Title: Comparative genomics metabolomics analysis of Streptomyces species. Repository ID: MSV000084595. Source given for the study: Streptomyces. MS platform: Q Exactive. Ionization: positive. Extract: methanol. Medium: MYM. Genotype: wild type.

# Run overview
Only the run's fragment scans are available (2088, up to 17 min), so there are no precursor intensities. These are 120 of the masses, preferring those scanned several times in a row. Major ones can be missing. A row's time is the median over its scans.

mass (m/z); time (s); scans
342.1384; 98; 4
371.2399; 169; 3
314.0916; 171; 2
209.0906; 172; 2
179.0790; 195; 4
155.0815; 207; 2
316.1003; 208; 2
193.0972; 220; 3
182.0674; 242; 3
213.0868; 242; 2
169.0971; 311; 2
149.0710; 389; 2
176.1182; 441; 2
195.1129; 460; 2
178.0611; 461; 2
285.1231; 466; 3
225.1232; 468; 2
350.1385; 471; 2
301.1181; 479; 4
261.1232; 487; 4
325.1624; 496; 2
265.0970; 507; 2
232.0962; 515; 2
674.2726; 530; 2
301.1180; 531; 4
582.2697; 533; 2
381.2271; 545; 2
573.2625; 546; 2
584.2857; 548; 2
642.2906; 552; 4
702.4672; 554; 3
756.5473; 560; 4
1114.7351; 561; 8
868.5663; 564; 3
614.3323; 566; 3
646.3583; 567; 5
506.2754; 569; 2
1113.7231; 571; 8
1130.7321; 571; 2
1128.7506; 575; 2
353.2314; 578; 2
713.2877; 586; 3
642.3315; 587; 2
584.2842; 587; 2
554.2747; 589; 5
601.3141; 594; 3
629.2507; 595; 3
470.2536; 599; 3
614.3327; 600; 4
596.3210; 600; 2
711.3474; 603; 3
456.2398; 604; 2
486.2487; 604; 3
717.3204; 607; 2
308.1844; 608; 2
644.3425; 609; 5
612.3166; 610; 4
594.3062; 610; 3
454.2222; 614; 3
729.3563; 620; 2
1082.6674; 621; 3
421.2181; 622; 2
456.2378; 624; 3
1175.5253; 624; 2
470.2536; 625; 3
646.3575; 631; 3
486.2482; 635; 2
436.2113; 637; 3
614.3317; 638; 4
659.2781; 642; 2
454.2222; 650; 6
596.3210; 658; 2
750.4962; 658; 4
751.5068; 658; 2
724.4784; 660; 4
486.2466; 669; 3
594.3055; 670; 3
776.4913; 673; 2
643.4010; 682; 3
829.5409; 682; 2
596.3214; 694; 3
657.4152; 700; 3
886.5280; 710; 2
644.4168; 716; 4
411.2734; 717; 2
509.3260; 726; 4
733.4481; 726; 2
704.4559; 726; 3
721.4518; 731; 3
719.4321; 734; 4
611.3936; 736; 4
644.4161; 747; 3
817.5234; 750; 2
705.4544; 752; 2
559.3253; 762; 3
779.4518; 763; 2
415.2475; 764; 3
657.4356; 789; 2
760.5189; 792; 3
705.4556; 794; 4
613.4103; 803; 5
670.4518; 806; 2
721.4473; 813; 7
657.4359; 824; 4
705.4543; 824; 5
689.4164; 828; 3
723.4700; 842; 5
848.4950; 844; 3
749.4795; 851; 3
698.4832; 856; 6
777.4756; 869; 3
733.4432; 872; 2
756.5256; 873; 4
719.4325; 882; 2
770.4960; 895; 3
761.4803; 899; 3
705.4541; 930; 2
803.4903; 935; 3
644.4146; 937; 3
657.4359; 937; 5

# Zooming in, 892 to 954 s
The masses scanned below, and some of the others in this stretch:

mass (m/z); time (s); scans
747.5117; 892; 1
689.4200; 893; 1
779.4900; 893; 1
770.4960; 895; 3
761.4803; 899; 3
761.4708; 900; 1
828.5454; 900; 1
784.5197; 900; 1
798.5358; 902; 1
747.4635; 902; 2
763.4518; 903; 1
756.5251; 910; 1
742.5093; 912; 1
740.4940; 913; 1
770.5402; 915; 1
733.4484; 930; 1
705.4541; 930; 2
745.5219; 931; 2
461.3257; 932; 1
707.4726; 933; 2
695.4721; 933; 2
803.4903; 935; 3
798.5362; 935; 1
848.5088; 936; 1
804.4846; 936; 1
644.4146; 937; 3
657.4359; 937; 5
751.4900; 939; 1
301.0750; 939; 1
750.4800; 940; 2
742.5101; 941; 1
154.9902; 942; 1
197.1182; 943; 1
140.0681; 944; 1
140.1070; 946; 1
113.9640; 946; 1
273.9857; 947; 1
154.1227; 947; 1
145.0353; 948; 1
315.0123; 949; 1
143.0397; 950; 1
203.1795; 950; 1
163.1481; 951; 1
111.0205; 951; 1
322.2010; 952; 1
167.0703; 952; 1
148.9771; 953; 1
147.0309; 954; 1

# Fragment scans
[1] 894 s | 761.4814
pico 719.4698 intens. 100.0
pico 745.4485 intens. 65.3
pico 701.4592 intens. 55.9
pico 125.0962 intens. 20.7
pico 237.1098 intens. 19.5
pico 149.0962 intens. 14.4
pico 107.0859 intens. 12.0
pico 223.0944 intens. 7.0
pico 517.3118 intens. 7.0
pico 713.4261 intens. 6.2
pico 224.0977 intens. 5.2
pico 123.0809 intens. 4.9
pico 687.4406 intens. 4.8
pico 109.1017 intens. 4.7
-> C41H70NaO11+; most likely C41H70O11 as [M+Na]+. No structure assigned. A better scan would help confirm this.
Structure candidates for C41H70O11 [M+Na]+, most likely first: COC1CC(CC2CCC(C)C(C(C)C(=O)O)O2)OC2(OC(C)(C3CCC(C)(C4OC(C5OC(CO)(OC)C(C)CC5C)CC4C)O3)CC2C)C1C 0.08 | COC1CC(CC2CCC(C)C(C(C)C(=O)O)O2)OC2(OC(C)(C3CCC(C)(C4OC(C5OC(OC)(OC)C(C)CC5C)CC4C)O3)CC2C)C1C (in silico) 0.03 | none of these 0.89

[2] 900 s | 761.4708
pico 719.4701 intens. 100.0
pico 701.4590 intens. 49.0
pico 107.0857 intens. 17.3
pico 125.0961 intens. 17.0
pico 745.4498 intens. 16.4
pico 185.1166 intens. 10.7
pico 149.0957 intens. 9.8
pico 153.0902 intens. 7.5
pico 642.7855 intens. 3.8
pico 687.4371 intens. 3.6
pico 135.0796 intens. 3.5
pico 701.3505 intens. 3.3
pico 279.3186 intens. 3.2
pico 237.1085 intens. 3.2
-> Low-mass fragments fit 125.0961 C8H13O+, 107.0857 C8H11+. No formula scored well. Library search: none.

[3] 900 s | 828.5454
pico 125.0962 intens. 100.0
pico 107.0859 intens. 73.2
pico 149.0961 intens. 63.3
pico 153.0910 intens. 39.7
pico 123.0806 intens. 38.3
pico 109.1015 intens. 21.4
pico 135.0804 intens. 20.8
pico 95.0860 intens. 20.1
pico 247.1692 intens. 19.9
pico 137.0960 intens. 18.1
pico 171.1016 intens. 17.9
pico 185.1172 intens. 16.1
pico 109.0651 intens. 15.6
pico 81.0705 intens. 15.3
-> Low-mass fragments fit 149.0961 C10H13O+, 125.0962 C8H13O+, 123.0806 C8H11O+, 109.1015 C8H13+, 107.0859 C8H11+. No formula scored well. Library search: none.

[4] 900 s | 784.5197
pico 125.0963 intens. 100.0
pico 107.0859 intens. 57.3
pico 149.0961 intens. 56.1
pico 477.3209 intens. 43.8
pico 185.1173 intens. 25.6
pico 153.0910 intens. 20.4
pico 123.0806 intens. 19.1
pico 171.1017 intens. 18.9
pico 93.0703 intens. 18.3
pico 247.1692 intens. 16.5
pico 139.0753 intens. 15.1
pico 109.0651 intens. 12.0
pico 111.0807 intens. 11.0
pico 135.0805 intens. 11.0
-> Tentatively COC1CC(CC2CCC(C)C(C(C)C(=O)O)O2)OC2(OC(C)(C3CCC(C)(C4OC(C5OC(O)(COC(C)=O)C(C)CC5C)CC4C)O3)CC2C)C1C or a related isomer (C42H70O12, [M+NH4]+).
Structure candidates for C42H70O12 [M+NH4]+, most likely first: COC1CC(CC2CCC(C)C(C(C)C(=O)O)O2)OC2(OC(C)(C3CCC(C)(C4OC(C5OC(O)(COC(C)=O)C(C)CC5C)CC4C)O3)CC2C)C1C 0.39 | none of these 0.61

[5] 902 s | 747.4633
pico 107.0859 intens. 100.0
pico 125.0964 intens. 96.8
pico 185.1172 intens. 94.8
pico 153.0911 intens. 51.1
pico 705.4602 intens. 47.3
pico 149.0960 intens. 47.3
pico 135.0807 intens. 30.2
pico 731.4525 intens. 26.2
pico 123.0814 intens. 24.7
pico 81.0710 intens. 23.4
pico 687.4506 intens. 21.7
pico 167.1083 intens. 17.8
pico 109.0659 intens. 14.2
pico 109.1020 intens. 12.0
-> Tentatively Nigericin, COC1CC(CC2CCC(C)C(C(C)C(=O)O)O2)OC2(OC(C)(C3CCC(C)(C4OC(C5OC(O)(CO)C(C)CC5C)CC4C)O3)CC2C)C1C or a related isomer (C40H68O11, [M+Na]+). A better scan would help confirm this.
Structure candidates for C40H68O11 [M+Na]+, most likely first: Nigericin, COC1CC(CC2CCC(C)C(C(C)C(=O)O)O2)OC2(OC(C)(C3CCC(C)(C4OC(C5OC(O)(CO)C(C)CC5C)CC4C)O3)CC2C)C1C 0.42 | Abierixin, COC1CC(CC(O)CCC(C)C=C(C)C(=O)O)OC2(OC(C)(C3CCC(C)(C4OC(C5OC(O)(CO)C(C)CC5C)CC4C)O3)CC2C)C1C 0.05 | COC1CC(CC(O)CCC(C)=CC(C)C(=O)O)OC2(OC(C)(C3CCC(C)(C4OC(C5OC(O)(CO)C(C)CC5C)CC4C)O3)CC2C)C1C 0.05 | none of these 0.48

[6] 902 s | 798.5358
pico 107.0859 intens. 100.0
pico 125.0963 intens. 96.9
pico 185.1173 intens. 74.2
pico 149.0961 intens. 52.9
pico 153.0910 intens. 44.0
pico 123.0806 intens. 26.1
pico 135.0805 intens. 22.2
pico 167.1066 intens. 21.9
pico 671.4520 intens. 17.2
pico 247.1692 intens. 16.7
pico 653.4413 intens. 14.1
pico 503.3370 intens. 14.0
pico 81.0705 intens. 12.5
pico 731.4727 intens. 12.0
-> Tentatively COC(=O)C(C)C1OC(CC2CC(OC)C(C)C3(O2)OC(C)(C2CCC(C)(C4OC(C5OC(O)(COC(C)=O)C(C)CC5C)CC4C)O2)CC3C)CCC1C or a related isomer (C43H72O12, [M+NH4]+).
Structure candidates for C43H72O12 [M+NH4]+, most likely first: COC(=O)C(C)C1OC(CC2CC(OC)C(C)C3(O2)OC(C)(C2CCC(C)(C4OC(C5OC(O)(COC(C)=O)C(C)CC5C)CC4C)O2)CC3C)CCC1C 0.27 | COC1CC(CC2CCC(C)C(C(C)C(=O)O)O2)OC2(OC(C)(C3CCC(C)(C4OC(C5OC(COC(C)=O)(OC)C(C)CC5C)CC4C)O3)CC2C)C1C (in silico) 0.03 | none of these 0.70

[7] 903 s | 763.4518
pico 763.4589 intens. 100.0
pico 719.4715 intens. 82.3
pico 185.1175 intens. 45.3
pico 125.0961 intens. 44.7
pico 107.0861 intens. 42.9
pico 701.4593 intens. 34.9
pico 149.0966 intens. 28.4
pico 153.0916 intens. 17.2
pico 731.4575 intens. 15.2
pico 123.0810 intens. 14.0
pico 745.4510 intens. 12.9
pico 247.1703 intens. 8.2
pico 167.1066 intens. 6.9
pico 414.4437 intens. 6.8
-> Low-mass fragments fit 153.0916 C9H13O2+, 149.0966 C10H13O+, 125.0961 C8H13O+, 123.0810 C8H11O+, 107.0861 C8H11+. No formula scored well. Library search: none.

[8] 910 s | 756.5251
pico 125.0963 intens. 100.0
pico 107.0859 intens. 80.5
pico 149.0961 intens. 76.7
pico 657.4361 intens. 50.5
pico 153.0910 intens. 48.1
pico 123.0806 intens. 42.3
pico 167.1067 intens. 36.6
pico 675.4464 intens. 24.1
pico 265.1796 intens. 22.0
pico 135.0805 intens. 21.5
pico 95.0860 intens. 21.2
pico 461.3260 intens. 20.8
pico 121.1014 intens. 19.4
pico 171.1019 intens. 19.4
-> Tentatively COCC1(O)OC(C2CC(C)C(C3(C)CCC(C4(C)CC(C)C5(OC(CC6CCC(C)C(C(C)C(=O)O)O6)CC(OC)C5C)O4)O3)O2)C(C)CC1C or a related isomer (C41H70O11, [M+NH4]+).

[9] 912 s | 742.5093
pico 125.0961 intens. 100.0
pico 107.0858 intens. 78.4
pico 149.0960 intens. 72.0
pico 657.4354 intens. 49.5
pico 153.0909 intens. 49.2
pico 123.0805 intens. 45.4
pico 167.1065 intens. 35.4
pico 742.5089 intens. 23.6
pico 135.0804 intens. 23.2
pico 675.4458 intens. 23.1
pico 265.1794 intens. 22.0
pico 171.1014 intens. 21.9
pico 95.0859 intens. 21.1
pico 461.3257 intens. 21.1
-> [M+NH4]+ of C40H68O11; best candidate, uncertain: Nigericin, COC1CC(CC2CCC(C)C(C(C)C(=O)O)O2)OC2(OC(C)(C3CCC(C)(C4OC(C5OC(O)(CO)C(C)CC5C)CC4C)O3)CC2C)C1C.
Structure candidates for C40H68O11 [M+NH4]+, most likely first: Nigericin, COC1CC(CC2CCC(C)C(C(C)C(=O)O)O2)OC2(OC(C)(C3CCC(C)(C4OC(C5OC(O)(CO)C(C)CC5C)CC4C)O3)CC2C)C1C 0.53 | Abierixin, COC1CC(CC(O)CCC(C)C=C(C)C(=O)O)OC2(OC(C)(C3CCC(C)(C4OC(C5OC(O)(CO)C(C)CC5C)CC4C)O3)CC2C)C1C 0.12 | CC1CC(C)C(O)(CO)OC1C1CC(C)C(C2(C)CCC(C3(C)CC(C)C4(OC(CC5CCC(C)C(C(C)C(=O)O)O5)CC(CO)C4C)O3)O2)O1 0.04 | none of these 0.31

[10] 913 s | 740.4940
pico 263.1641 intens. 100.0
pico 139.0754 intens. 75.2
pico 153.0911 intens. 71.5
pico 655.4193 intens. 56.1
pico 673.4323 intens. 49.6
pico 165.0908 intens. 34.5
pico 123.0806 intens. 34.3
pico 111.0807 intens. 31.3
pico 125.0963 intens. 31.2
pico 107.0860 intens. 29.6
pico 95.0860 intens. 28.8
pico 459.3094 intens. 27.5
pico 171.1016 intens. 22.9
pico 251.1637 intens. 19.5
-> C40H70NO11+; most likely C40H66O11 as [M+NH4]+. No structure assigned.

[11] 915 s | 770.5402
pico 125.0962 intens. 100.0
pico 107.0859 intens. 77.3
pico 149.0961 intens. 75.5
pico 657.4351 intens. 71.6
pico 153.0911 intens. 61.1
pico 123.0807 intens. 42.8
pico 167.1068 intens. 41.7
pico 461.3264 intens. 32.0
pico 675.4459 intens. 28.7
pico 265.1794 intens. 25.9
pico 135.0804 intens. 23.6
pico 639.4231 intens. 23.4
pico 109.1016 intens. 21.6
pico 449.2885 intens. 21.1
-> C42H76NO11+; most likely C42H72O11 as [M+NH4]+. No structure assigned.

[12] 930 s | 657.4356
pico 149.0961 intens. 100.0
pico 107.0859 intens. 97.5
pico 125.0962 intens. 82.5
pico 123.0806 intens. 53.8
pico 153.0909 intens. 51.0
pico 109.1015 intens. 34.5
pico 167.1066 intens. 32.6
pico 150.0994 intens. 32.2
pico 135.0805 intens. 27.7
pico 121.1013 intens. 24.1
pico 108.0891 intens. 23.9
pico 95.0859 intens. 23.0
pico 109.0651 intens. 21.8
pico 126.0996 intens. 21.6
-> Tentatively C=CC=CCCC1OC2CCC3(C)OC4C(O)CC5(C)OC(CCC=C(C)C(C)=CC=O)C(C)CC5OC4CC3OC2CCC1(C)O or a related isomer (C39H60O8, [M+H]+).
Structure candidates for C39H60O8 [M+H]+, most likely first: C=CC=CCCC1OC2CCC3(C)OC4C(O)CC5(C)OC(CCC=C(C)C(C)=CC=O)C(C)CC5OC4CC3OC2CCC1(C)O 0.15 | C=CC=CCCC1CC(C)(O)CC2OC3CC4OC5CC(C)C(CCC=C(C)C(C)=CC=O)OC5(C)CC(O)C4OC3(C)CCC2O1 0.10 | none of these 0.75

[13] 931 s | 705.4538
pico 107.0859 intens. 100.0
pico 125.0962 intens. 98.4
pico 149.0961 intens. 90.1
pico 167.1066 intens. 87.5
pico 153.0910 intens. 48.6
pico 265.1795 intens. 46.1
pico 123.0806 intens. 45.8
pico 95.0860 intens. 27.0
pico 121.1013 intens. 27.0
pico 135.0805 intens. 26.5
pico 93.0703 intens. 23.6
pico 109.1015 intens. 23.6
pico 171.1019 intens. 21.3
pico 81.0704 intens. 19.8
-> Ion formula probably C40H65O10+.

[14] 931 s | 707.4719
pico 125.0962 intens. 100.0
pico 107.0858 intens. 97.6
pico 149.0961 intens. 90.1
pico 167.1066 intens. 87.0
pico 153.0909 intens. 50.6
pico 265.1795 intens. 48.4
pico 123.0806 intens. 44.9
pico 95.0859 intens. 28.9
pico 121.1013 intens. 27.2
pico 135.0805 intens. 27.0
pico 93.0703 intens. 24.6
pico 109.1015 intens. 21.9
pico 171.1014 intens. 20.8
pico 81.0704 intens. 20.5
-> Composition C40H67O10+; not identified further.

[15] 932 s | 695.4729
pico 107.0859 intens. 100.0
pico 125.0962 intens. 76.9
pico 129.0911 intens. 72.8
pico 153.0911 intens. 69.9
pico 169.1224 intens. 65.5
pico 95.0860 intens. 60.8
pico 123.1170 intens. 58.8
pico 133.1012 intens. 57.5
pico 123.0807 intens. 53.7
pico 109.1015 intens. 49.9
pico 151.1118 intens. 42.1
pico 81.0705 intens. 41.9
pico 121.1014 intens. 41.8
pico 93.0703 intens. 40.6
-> Ion formula probably C39H67O10+.
Structure candidates for C39H66O10 [M+H]+, most likely first: CC1CC(C)C(O)(CO)OC1C1CC(C)C(C2(C)CCC(C3(C)CC(C)C4(OC(CC5CCC(C)C(C(C)C(=O)O)O5)CCC4C)O3)O2)O1 0.04 | COC1CC(CC2CCC(C)C(C(C)C(=O)O)O2)OC2(OC(C)(C3CCC(C)(C4OC(C5OC(O)C(C)CC5C)CC4C)O3)CC2C)C1C 0.04 | CC(=CC(C)C(=O)O)CCC(O)CC1CC(O)C(C)C2(O1)OC(C)(C1CCC(C)(C3OC(C4OC(CO)C(C)CC4C)CC3C)O1)CC2C 0.04 | none of these 0.88

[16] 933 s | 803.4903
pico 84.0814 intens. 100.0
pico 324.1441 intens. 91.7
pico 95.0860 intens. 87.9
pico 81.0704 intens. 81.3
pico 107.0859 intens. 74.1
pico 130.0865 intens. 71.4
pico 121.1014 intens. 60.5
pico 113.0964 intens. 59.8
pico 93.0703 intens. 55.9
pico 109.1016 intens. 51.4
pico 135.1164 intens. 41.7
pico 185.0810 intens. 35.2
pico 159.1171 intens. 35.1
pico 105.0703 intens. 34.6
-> Low-mass fragments fit 130.0865 C6H12NO2+, 107.0859 C8H11+, 95.0860 C7H11+, 84.0814 C5H10N+, 81.0704 C6H9+. No formula scored well. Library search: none.

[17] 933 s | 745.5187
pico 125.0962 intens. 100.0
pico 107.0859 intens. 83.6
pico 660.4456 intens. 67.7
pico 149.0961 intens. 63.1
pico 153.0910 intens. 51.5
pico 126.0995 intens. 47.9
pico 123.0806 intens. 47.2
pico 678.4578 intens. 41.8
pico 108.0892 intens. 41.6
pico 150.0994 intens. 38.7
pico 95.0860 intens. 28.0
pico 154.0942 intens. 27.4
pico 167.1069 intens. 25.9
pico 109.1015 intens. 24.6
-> Low-mass fragments fit 149.0961 C10H13O+, 125.0962 C8H13O+, 123.0806 C8H11O+, 107.0859 C8H11+, 95.0860 C7H11+. No formula scored well. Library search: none.

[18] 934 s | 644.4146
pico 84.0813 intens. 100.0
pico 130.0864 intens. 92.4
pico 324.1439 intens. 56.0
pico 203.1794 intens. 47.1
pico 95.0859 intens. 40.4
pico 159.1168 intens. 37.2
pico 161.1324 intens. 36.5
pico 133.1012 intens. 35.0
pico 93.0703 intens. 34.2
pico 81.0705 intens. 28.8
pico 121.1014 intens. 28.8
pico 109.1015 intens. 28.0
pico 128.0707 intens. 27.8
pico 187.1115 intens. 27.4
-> Composition C37H58NO8+; not identified further.

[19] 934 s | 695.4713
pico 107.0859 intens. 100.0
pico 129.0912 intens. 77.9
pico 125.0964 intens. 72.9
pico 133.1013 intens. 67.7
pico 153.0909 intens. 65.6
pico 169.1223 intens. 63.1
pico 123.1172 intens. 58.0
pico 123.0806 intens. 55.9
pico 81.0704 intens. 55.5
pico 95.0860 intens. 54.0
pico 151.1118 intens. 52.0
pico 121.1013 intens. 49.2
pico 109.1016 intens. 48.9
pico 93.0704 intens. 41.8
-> Ion formula probably C39H67O10+.
Structure candidates for C39H66O10 [M+H]+, most likely first: CC1CC(C)C(O)(CO)OC1C1CC(C)C(C2(C)CCC(C3(C)CC(C)C4(OC(CC5CCC(C)C(C(C)C(=O)O)O5)CCC4C)O3)O2)O1 0.04 | COC1CC(CC2CCC(C)C(C(C)C(=O)O)O2)OC2(OC(C)(C3CCC(C)(C4OC(C5OC(O)C(C)CC5C)CC4C)O3)CC2C)C1C 0.04 | CC(=CC(C)C(=O)O)CCC(O)CC1CC(O)C(C)C2(O1)OC(C)(C1CCC(C)(C3OC(C4OC(CO)C(C)CC4C)CC3C)O1)CC2C 0.04 | none of these 0.88

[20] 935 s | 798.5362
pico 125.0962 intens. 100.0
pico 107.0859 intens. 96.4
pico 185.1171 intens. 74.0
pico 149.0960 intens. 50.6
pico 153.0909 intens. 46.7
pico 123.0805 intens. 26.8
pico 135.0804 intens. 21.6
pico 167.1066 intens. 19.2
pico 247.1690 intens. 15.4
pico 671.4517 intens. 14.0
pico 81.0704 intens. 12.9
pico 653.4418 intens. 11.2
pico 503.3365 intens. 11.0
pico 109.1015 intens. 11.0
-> Tentatively COC(=O)C(C)C1OC(CC2CC(OC)C(C)C3(O2)OC(C)(C2CCC(C)(C4OC(C5OC(O)(COC(C)=O)C(C)CC5C)CC4C)O2)CC3C)CCC1C or a related isomer (C43H72O12, [M+NH4]+).
Structure candidates for C43H72O12 [M+NH4]+, most likely first: COC(=O)C(C)C1OC(CC2CC(OC)C(C)C3(O2)OC(C)(C2CCC(C)(C4OC(C5OC(O)(COC(C)=O)C(C)CC5C)CC4C)O2)CC3C)CCC1C 0.27 | COC1CC(CC2CCC(C)C(C(C)C(=O)O)O2)OC2(OC(C)(C3CCC(C)(C4OC(C5OC(COC(C)=O)(OC)C(C)CC5C)CC4C)O3)CC2C)C1C (in silico) 0.03 | none of these 0.70

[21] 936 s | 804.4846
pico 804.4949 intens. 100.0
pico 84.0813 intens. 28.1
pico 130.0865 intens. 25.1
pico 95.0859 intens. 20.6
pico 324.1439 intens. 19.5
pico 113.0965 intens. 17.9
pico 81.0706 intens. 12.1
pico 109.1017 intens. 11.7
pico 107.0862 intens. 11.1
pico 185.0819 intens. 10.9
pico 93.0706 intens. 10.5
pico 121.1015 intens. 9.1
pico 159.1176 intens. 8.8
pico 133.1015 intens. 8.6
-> Low-mass fragments fit 130.0865 C6H12NO2+, 113.0965 C7H13O+, 109.1017 C8H13+, 95.0859 C7H11+, 84.0813 C5H10N+. No formula scored well. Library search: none.

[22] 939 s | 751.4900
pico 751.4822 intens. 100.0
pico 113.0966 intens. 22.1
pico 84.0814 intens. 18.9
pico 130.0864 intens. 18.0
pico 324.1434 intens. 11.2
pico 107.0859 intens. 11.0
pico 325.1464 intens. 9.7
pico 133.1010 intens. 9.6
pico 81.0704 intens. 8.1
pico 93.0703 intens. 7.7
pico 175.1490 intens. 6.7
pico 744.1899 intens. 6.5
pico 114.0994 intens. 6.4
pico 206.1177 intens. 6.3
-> Low-mass fragments fit 133.1010 C10H13+, 130.0864 C6H12NO2+, 113.0966 C7H13O+, 107.0859 C8H11+, 84.0814 C5H10N+. No formula scored well. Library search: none.

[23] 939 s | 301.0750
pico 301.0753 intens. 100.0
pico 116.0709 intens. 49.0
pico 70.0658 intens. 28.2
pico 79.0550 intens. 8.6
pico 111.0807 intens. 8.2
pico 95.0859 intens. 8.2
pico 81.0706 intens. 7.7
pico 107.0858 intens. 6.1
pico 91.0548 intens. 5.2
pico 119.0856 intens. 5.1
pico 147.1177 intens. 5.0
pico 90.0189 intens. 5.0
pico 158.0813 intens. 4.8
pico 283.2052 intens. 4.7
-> Low-mass fragments fit 111.0807 C7H11O+, 107.0858 C8H11+, 95.0859 C7H11+, 81.0706 C6H9+, 70.0658 C4H8N+. No formula scored well. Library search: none.

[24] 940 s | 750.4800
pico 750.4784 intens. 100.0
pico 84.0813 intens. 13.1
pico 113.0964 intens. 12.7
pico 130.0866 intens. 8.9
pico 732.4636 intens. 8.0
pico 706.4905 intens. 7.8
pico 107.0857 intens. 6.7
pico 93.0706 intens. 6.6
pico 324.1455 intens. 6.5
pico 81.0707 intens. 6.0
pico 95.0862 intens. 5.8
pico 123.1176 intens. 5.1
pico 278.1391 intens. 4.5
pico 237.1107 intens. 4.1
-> Precursor loses CO2 to 706.4905. Low-mass fragments fit 130.0866 C6H12NO2+, 113.0964 C7H13O+, 107.0857 C8H11+, 93.0706 C7H9+, 84.0813 C5H10N+. Tentative formulas, best first: C41H68NO11+ 0.16. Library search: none.

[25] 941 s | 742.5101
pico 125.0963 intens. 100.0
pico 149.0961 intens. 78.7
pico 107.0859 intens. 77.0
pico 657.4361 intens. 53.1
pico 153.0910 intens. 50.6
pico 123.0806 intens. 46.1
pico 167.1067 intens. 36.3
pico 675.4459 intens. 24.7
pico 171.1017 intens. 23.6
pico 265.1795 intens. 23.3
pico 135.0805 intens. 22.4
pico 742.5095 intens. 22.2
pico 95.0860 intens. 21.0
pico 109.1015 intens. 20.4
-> [M+NH4]+ of C40H68O11; best candidate, uncertain: Nigericin, COC1CC(CC2CCC(C)C(C(C)C(=O)O)O2)OC2(OC(C)(C3CCC(C)(C4OC(C5OC(O)(CO)C(C)CC5C)CC4C)O3)CC2C)C1C.
Structure candidates for C40H68O11 [M+NH4]+, most likely first: Nigericin, COC1CC(CC2CCC(C)C(C(C)C(=O)O)O2)OC2(OC(C)(C3CCC(C)(C4OC(C5OC(O)(CO)C(C)CC5C)CC4C)O3)CC2C)C1C 0.53 | Abierixin, COC1CC(CC(O)CCC(C)C=C(C)C(=O)O)OC2(OC(C)(C3CCC(C)(C4OC(C5OC(O)(CO)C(C)CC5C)CC4C)O3)CC2C)C1C 0.12 | CC1CC(C)C(O)(CO)OC1C1CC(C)C(C2(C)CCC(C3(C)CC(C)C4(OC(CC5CCC(C)C(C(C)C(=O)O)O5)CC(CO)C4C)O3)O2)O1 0.04 | none of these 0.31

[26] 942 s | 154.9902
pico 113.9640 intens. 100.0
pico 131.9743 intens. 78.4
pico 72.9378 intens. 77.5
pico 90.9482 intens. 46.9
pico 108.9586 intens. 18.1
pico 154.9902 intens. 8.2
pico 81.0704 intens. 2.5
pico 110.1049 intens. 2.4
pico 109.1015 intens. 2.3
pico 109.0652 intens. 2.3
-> Likely inorganic or metal-containing ion.

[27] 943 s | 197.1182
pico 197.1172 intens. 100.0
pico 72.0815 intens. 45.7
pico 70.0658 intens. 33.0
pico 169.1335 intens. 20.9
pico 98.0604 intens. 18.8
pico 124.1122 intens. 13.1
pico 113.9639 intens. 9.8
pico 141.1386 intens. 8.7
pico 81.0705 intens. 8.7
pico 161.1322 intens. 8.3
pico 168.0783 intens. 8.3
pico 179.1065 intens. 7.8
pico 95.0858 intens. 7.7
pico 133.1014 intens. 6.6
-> Precursor loses CH2O2 + H2O to 133.1014. Low-mass fragments fit 133.1014 C10H13+, 95.0858 C7H11+, 81.0705 C6H9+, 72.0815 C4H10N+. No formula scored well. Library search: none.

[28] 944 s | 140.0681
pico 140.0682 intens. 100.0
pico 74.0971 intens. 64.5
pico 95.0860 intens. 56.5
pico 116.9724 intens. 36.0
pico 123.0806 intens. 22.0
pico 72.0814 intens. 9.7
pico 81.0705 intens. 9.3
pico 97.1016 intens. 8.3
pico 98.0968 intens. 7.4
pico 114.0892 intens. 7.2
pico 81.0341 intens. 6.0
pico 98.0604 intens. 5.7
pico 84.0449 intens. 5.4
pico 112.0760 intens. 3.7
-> Low-mass fragments fit 98.0604 C5H8NO+, 84.0449 C4H6NO+, 72.0814 C4H10N+. No formula scored well. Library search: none.

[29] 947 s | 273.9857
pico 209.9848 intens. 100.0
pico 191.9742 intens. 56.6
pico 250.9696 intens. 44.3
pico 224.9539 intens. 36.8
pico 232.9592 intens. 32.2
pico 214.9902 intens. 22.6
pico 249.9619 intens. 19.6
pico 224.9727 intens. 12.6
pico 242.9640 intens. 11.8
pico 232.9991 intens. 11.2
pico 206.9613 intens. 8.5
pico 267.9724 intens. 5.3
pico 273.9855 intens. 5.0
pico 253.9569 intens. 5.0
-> Likely inorganic or metal-containing ion.

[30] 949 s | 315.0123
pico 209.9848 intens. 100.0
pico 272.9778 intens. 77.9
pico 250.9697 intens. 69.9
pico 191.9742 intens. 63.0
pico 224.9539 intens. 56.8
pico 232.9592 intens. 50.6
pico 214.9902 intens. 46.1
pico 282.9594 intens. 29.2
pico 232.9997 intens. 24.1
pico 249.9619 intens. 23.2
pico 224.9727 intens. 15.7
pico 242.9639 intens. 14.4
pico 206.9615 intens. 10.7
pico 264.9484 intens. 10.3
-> Likely inorganic or metal-containing ion.

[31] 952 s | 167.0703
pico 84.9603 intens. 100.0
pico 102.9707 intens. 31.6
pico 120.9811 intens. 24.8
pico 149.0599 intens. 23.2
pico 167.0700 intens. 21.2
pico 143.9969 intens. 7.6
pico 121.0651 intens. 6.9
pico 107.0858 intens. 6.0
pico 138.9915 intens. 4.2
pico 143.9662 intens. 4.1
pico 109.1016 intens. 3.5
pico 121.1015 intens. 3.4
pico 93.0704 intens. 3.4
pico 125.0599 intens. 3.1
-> Precursor loses H2O to 149.0599. Composition C9H11O3+; not identified further. Some main peaks are unassigned, so the spectrum may be mixed.

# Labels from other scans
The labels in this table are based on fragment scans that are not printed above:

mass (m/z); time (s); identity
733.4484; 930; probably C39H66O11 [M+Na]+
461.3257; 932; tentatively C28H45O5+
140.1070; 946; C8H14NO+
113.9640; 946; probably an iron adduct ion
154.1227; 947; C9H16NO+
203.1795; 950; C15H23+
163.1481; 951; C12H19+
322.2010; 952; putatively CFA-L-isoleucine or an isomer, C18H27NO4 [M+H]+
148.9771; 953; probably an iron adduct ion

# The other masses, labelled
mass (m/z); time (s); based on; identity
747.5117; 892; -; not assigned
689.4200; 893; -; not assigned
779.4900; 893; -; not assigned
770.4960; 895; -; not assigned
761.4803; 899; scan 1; probably C41H70O11 [M+Na]+
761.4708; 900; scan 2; not assigned
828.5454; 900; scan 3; not assigned
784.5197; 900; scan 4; tentatively COC1CC(CC2CCC(C)C(C(C)C(=O)O)O2)OC2(OC(C)(C3CCC(C)(C4OC(C5OC(O)(COC(C)=O)C(C)CC5C)CC4C)O3)CC2C)C1C or an isomer, C42H70O12 [M+NH4]+
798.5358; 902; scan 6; tentatively COC(=O)C(C)C1OC(CC2CC(OC)C(C)C3(O2)OC(C)(C2CCC(C)(C4OC(C5OC(O)(COC(C)=O)C(C)CC5C)CC4C)O2)CC3C)CCC1C or an isomer, C43H72O12 [M+NH4]+
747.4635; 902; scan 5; tentatively Nigericin or an isomer, C40H68O11 [M+Na]+
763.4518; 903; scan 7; not assigned
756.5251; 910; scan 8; tentatively COCC1(O)OC(C2CC(C)C(C3(C)CCC(C4(C)CC(C)C5(OC(CC6CCC(C)C(C(C)C(=O)O)O6)CC(OC)C5C)O4)O3)O2)C(C)CC1C or an isomer, C41H70O11 [M+NH4]+
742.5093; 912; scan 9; tentatively Nigericin, C40H68O11 [M+NH4]+
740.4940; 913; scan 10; probably C40H66O11 [M+NH4]+
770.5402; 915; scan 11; probably C42H72O11 [M+NH4]+
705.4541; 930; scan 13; tentatively C40H65O10+
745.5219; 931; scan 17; not assigned
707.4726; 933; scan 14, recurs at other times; C40H67O10+ (perhaps background, or a peak's tail)
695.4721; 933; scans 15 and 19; tentatively C39H67O10+
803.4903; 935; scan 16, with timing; probably [M+Na]+ of the molecule that gives 798.5362 (C43H72O12)
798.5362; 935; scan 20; tentatively COC(=O)C(C)C1OC(CC2CC(OC)C(C)C3(O2)OC(C)(C2CCC(C)(C4OC(C5OC(O)(COC(C)=O)C(C)CC5C)CC4C)O2)CC3C)CCC1C or an isomer, C43H72O12 [M+NH4]+
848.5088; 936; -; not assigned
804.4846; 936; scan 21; not assigned
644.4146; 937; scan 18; C37H58NO8+
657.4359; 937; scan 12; tentatively C=CC=CCCC1OC2CCC3(C)OC4C(O)CC5(C)OC(CCC=C(C)C(C)=CC=O)C(C)CC5OC4CC3OC2CCC1(C)O or an isomer, C39H60O8 [M+H]+
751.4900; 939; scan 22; not assigned
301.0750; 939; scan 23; not assigned
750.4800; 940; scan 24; not assigned
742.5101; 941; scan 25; tentatively Nigericin, C40H68O11 [M+NH4]+
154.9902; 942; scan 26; probably an inorganic or metal-containing ion
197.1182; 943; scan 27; not assigned
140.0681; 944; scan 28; not assigned
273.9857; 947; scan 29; probably an inorganic or metal-containing ion
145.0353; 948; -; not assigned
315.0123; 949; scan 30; probably an inorganic or metal-containing ion
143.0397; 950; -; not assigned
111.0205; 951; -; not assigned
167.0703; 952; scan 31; probably C9H11O3+ (the spectrum may be mixed)
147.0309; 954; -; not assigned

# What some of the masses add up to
- At 935 s, 2 masses probably come from one molecule, tentatively COC(=O)C(C)C1OC(CC2CC(OC)C(C)C3(O2)OC(C)(C2CCC(C)(C4OC(C5OC(O)(COC(C)=O)C(C)CC5C)CC4C)O2)CC3C)CCC1C or an isomer (C43H72O12): 798.5362 [M+NH4]+ and 803.4903 [M+Na]+.